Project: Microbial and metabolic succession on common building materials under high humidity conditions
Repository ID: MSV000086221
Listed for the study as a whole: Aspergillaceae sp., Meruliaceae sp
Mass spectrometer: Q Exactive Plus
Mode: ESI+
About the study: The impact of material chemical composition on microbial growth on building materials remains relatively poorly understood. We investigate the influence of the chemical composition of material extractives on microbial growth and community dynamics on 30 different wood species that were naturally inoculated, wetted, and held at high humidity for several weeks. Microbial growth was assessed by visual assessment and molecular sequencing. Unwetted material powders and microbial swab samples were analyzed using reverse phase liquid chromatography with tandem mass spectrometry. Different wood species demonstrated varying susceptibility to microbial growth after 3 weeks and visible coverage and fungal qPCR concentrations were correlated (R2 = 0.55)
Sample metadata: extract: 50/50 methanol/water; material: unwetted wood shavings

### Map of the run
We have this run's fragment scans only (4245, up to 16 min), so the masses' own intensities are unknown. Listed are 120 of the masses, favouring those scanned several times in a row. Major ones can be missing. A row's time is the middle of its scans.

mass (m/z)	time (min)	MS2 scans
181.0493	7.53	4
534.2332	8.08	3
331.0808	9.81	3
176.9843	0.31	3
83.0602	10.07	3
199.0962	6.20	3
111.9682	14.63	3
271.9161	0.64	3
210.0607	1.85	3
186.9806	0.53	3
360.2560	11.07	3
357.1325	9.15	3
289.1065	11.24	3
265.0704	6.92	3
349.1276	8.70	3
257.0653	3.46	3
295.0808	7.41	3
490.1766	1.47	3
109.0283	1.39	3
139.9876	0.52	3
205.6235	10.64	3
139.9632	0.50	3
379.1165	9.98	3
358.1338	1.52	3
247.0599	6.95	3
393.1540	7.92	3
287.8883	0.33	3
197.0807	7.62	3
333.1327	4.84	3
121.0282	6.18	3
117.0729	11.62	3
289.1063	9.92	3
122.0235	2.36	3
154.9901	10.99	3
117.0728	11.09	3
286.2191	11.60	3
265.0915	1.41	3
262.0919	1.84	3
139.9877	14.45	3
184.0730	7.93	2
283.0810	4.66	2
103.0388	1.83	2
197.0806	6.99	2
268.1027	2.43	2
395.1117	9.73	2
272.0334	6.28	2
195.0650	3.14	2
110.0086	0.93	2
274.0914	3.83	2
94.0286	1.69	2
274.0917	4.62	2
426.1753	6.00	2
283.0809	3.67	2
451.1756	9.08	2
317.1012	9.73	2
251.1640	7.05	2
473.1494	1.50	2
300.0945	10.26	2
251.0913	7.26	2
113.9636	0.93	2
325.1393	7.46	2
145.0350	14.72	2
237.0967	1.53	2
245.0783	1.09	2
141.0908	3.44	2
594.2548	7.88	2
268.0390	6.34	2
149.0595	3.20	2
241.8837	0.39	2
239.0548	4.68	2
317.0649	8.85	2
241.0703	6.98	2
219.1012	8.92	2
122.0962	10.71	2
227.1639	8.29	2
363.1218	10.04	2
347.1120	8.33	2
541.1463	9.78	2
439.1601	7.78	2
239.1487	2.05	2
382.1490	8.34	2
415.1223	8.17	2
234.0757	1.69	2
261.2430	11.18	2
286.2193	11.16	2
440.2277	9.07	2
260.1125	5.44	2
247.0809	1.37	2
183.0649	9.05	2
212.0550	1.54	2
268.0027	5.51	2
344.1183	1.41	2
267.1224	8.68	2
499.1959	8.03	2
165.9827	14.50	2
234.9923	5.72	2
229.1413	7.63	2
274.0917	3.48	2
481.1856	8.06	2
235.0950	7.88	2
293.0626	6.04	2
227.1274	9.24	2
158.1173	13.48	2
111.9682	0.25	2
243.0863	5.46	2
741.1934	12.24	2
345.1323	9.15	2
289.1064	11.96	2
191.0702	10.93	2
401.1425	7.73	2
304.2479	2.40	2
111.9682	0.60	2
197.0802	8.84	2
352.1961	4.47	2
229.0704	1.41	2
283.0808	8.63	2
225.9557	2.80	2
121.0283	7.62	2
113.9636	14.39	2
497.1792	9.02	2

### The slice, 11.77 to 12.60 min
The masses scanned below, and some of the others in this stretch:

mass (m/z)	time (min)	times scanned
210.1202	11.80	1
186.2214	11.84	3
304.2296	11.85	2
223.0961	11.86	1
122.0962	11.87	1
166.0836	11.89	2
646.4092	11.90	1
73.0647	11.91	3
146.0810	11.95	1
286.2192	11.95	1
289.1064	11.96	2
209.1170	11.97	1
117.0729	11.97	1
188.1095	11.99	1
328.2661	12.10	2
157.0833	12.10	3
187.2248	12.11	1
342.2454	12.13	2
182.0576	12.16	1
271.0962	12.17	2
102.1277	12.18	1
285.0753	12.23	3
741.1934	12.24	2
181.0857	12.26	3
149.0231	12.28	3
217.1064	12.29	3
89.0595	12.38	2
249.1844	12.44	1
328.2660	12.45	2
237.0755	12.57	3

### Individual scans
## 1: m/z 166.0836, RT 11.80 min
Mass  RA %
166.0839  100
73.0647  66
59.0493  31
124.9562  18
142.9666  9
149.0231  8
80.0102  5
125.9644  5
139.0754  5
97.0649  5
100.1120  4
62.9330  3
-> C7H13NNaO2+; most likely C7H13NO2 as [M+Na]+. No structure assigned. This ion alone may not settle the call.
Peak formulas, by exact mass: 59.0493: C3H7O+ | 73.0647: C4H9O+ (C3H4NNaO lost) | 80.0102: C2H3NNaO+ (C5H10O lost) | 97.0649: C6H9O+ (CH4NNaO lost) | 166.0839: precursor

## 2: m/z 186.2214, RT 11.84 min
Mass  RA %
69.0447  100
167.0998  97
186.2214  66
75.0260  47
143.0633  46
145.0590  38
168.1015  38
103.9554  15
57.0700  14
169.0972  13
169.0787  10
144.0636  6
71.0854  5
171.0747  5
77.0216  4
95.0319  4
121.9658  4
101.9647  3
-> Ion formula probably C12H28N+. A better scan would help confirm this. Much of the strong signal is not assigned to this ion.

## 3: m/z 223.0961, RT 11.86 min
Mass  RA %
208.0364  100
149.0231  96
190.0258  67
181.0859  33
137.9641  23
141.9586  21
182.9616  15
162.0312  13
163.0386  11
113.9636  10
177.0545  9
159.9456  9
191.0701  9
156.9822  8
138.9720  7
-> Composition C12H15O4+; not identified further. A better scan would help confirm this.

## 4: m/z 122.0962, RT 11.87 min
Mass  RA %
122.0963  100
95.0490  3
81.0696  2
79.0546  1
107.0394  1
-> Composition C8H12N+; not identified further.

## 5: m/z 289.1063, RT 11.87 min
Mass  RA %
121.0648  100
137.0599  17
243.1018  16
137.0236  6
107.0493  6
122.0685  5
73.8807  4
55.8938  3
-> [M+H]+ of C16H16O5; a weak lead is 2',4',alpha-Trihydroxy-4-methoxydihydrochalcone, COc1ccc(CC(O)C(=O)c2ccc(O)cc2O)cc1 or something close to it.
Peak formulas, by exact mass: 107.0493: C7H7O+ | 121.0648: C8H9O+ | 137.0236: C7H5O3+ | 137.0599: C8H9O2+ | 243.1018: C15H15O3+ (CH2O2 lost)
Possible structures for C16H16O5 [M+H]+ (probability): 2',4',alpha-Trihydroxy-4-methoxydihydrochalcone, COc1ccc(CC(O)C(=O)c2ccc(O)cc2O)cc1: 0.31 | none of these: 0.69

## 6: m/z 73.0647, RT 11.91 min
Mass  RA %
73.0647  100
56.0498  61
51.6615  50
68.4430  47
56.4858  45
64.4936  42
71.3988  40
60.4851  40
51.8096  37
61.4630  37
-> Ion formula probably C4H9O+. A better scan would help confirm this. Much of the strong signal is not assigned to this ion.

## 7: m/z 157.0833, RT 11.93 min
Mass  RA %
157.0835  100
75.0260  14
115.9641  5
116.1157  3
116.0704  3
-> Ion formula probably C6H14NaO3+. This ion alone may not settle the call.

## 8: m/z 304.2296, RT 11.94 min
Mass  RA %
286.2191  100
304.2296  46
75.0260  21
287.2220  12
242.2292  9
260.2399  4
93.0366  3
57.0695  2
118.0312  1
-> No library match. Ranked ion formulas (unconfirmed): C16H34NO2S+ 0.47. Precursor loses H2O to 286.2191.

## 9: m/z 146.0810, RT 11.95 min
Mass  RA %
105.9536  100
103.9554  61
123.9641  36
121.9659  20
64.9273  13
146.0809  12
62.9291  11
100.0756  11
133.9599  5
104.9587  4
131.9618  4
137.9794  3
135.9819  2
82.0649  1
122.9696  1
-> Ion formula probably C6H12NO3+. Much of the strong signal is not assigned to this ion.

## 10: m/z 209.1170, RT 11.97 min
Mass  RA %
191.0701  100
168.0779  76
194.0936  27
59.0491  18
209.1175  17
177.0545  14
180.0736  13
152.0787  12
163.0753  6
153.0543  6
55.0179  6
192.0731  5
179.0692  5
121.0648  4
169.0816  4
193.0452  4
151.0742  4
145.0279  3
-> C12H17O3+; most likely C12H16O3 as [M+H]+. No structure assigned.

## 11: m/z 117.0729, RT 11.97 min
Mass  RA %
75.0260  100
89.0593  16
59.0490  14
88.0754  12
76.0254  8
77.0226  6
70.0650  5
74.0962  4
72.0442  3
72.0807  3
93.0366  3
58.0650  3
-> Composition C6H13S+; not identified further. This ion alone may not settle the call.
Peak formulas, by exact mass: 75.0260: C3H7S+ (C3H6 lost)

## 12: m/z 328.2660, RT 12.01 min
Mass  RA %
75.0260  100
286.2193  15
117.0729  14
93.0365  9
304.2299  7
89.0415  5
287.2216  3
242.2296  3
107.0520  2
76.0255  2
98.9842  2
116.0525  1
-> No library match. Ranked ion formulas (unconfirmed): C19H38NOS+ 0.26. Precursor loses C3H6 to 286.2193.

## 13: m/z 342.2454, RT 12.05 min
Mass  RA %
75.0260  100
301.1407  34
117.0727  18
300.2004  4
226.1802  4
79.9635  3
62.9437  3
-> Ion formula probably C19H36NO2S+. A better scan would help confirm this.
Peak formulas, by exact mass: 75.0260: C3H7S+ | 117.0727: C6H13S+ | 300.2004: C16H30NO2S+ (C3H6 lost)

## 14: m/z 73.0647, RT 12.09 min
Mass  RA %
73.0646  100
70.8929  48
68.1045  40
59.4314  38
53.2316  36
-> Composition C4H9O+; not identified further. A better scan would help confirm this. Much of the strong signal is not assigned to this ion.

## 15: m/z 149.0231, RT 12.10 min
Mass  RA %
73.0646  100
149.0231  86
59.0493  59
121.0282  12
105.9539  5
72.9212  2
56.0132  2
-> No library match. No confident formula. Precursor loses CO to 121.0282.

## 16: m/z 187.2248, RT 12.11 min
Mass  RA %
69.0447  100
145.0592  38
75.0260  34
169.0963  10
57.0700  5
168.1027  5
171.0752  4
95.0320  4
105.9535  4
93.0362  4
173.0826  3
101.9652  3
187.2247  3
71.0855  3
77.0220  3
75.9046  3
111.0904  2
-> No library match. No confident formula.

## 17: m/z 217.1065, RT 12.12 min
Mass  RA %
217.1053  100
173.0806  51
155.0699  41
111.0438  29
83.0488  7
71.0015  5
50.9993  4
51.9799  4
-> Ion formula probably C9H14N4NaO+. A better scan would help confirm this.

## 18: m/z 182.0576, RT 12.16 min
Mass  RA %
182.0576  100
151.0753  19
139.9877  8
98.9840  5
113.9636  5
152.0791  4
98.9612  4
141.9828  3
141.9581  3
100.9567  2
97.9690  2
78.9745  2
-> Reads as inorganic or metal-containing ion. A better scan would help confirm this.

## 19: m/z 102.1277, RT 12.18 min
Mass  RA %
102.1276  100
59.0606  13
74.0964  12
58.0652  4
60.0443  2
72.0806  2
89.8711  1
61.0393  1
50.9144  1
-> Composition C6H16N+; not identified further. Class: Organonitrogen compounds.
Peak formulas, by exact mass: 58.0652: C3H8N+ (C3H8 lost) | 72.0806: C4H10N+ (C2H6 lost) | 74.0964: C4H12N+ (C2H4 lost) | 102.1276: precursor

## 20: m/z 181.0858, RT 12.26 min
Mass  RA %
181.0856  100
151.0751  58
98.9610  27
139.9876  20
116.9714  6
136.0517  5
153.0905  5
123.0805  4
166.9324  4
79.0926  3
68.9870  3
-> Composition C10H13O3+; not identified further.
Peak formulas, by exact mass: 123.0805: C8H11O+ (C2H2O2 lost) | 151.0751: C9H11O2+ (CH2O lost) | 153.0905: C9H13O2+ (CO lost) | 181.0856: precursor

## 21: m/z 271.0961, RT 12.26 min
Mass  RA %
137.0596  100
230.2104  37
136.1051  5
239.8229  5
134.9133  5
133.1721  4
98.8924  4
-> Ion formula probably C16H15O4+.
Peak formulas, by exact mass: 137.0596: C8H9O2+

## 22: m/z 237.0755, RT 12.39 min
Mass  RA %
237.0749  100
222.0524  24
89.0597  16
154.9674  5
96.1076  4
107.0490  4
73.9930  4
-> Ion formula probably C12H13O5+.
Peak formulas, by exact mass: 89.0597: C4H9O2+ | 107.0490: C7H7O+ | 222.0524: C11H10O5+• | 237.0749: precursor
Possible structures for C12H12O5 [M+H]+ (probability): COc1c(O)c(C)c2oc(C)cc(=O)c2c1O: 0.20 | 4,5-dihydroxy-7-methoxy-3,6-dimethylchromen-2-one, COc1cc2oc(=O)c(C)c(O)c2c(O)c1C: 0.05 | Stellatin, COc1cc2oc(C)cc(=O)c2c(O)c1OC: 0.04 | none of these: 0.71

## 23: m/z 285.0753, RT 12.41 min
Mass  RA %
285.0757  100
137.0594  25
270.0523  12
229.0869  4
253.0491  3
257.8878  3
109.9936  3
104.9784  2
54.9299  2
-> C16H13O5+; most likely C16H12O5 as [M+H]+. No structure assigned.
Peak formulas, by exact mass: 137.0594: C8H9O2+ | 229.0869: C14H13O3+ (C2O2 lost) | 253.0491: C15H9O4+ (CH4O lost) | 270.0523: C15H10O5+• | 285.0757: precursor

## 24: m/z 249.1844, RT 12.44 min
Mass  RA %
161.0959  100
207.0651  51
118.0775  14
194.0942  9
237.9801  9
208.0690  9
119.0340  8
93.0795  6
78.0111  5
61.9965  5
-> Ion formula probably C16H25O2+. May be an in-source fragment.
Peak formulas, by exact mass: 118.0775: C9H10+• | 161.0959: C11H13O+ (C5H12O lost)

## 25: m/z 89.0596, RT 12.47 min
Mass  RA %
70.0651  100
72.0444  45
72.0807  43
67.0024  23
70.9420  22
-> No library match. No confident formula.

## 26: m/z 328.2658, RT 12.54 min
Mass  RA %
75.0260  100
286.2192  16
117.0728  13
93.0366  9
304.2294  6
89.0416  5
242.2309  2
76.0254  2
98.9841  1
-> C19H38NOS+ fits the precursor's mass; [M+H]+ of C19H37NOS. Structure not assigned.
Peak formulas, by exact mass: 75.0260: C3H7S+ | 89.0416: C4H9S+ | 93.0366: C3H9OS+ | 117.0728: C6H13S+ | 286.2192: C16H32NOS+ (C3H6 lost)

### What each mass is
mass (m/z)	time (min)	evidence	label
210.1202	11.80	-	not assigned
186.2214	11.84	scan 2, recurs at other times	tentatively C12H28N+ (the spectrum may be mixed) (perhaps background, or a peak's tail)
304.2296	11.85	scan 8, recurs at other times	not assigned (perhaps background, or a peak's tail)
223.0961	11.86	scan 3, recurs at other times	probably C12H15O4+ (perhaps background, or a peak's tail)
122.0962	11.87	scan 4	probably C8H12N+
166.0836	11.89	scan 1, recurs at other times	probably C7H13NO2 [M+Na]+ (perhaps background, or a peak's tail)
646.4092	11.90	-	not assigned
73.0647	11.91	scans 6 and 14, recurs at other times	tentatively C4H9O+ (the spectrum may be mixed) (perhaps background, or a peak's tail)
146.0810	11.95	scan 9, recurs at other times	tentatively C6H12NO3+ (the spectrum may be mixed) (perhaps background, or a peak's tail)
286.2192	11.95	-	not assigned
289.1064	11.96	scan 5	tentatively 2',4',alpha-Trihydroxy-4-methoxydihydrochalcone or an isomer, C16H16O5 [M+H]+
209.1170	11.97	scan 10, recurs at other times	probably C12H16O3 [M+H]+ (perhaps background, or a peak's tail)
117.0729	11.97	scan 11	probably C6H13S+
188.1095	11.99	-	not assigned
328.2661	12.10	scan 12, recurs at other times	not assigned (perhaps background, or a peak's tail)
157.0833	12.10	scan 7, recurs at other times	tentatively C6H14NaO3+ (perhaps background, or a peak's tail)
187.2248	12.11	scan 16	not assigned
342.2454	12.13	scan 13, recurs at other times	tentatively C19H36NO2S+ (perhaps background, or a peak's tail)
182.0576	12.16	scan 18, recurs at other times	probably an inorganic or metal-containing ion (perhaps background, or a peak's tail)
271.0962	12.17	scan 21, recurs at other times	tentatively C16H15O4+ (perhaps background, or a peak's tail)
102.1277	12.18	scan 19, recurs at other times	C6H16N+ (perhaps background, or a peak's tail)
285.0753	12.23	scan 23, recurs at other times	probably C16H12O5 [M+H]+ (perhaps background, or a peak's tail)
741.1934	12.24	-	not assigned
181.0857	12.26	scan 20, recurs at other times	C10H13O3+ (perhaps background, or a peak's tail)
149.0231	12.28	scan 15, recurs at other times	not assigned (perhaps background, or a peak's tail)
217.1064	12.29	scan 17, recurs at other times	tentatively C9H14N4NaO+ (perhaps background, or a peak's tail)
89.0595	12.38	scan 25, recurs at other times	not assigned (perhaps background, or a peak's tail)
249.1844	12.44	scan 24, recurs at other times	tentatively C16H25O2+ (perhaps background, or a peak's tail)
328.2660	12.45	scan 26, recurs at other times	probably C19H37NOS [M+H]+ (perhaps background, or a peak's tail)
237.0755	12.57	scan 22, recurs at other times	tentatively C12H13O5+ (perhaps background, or a peak's tail)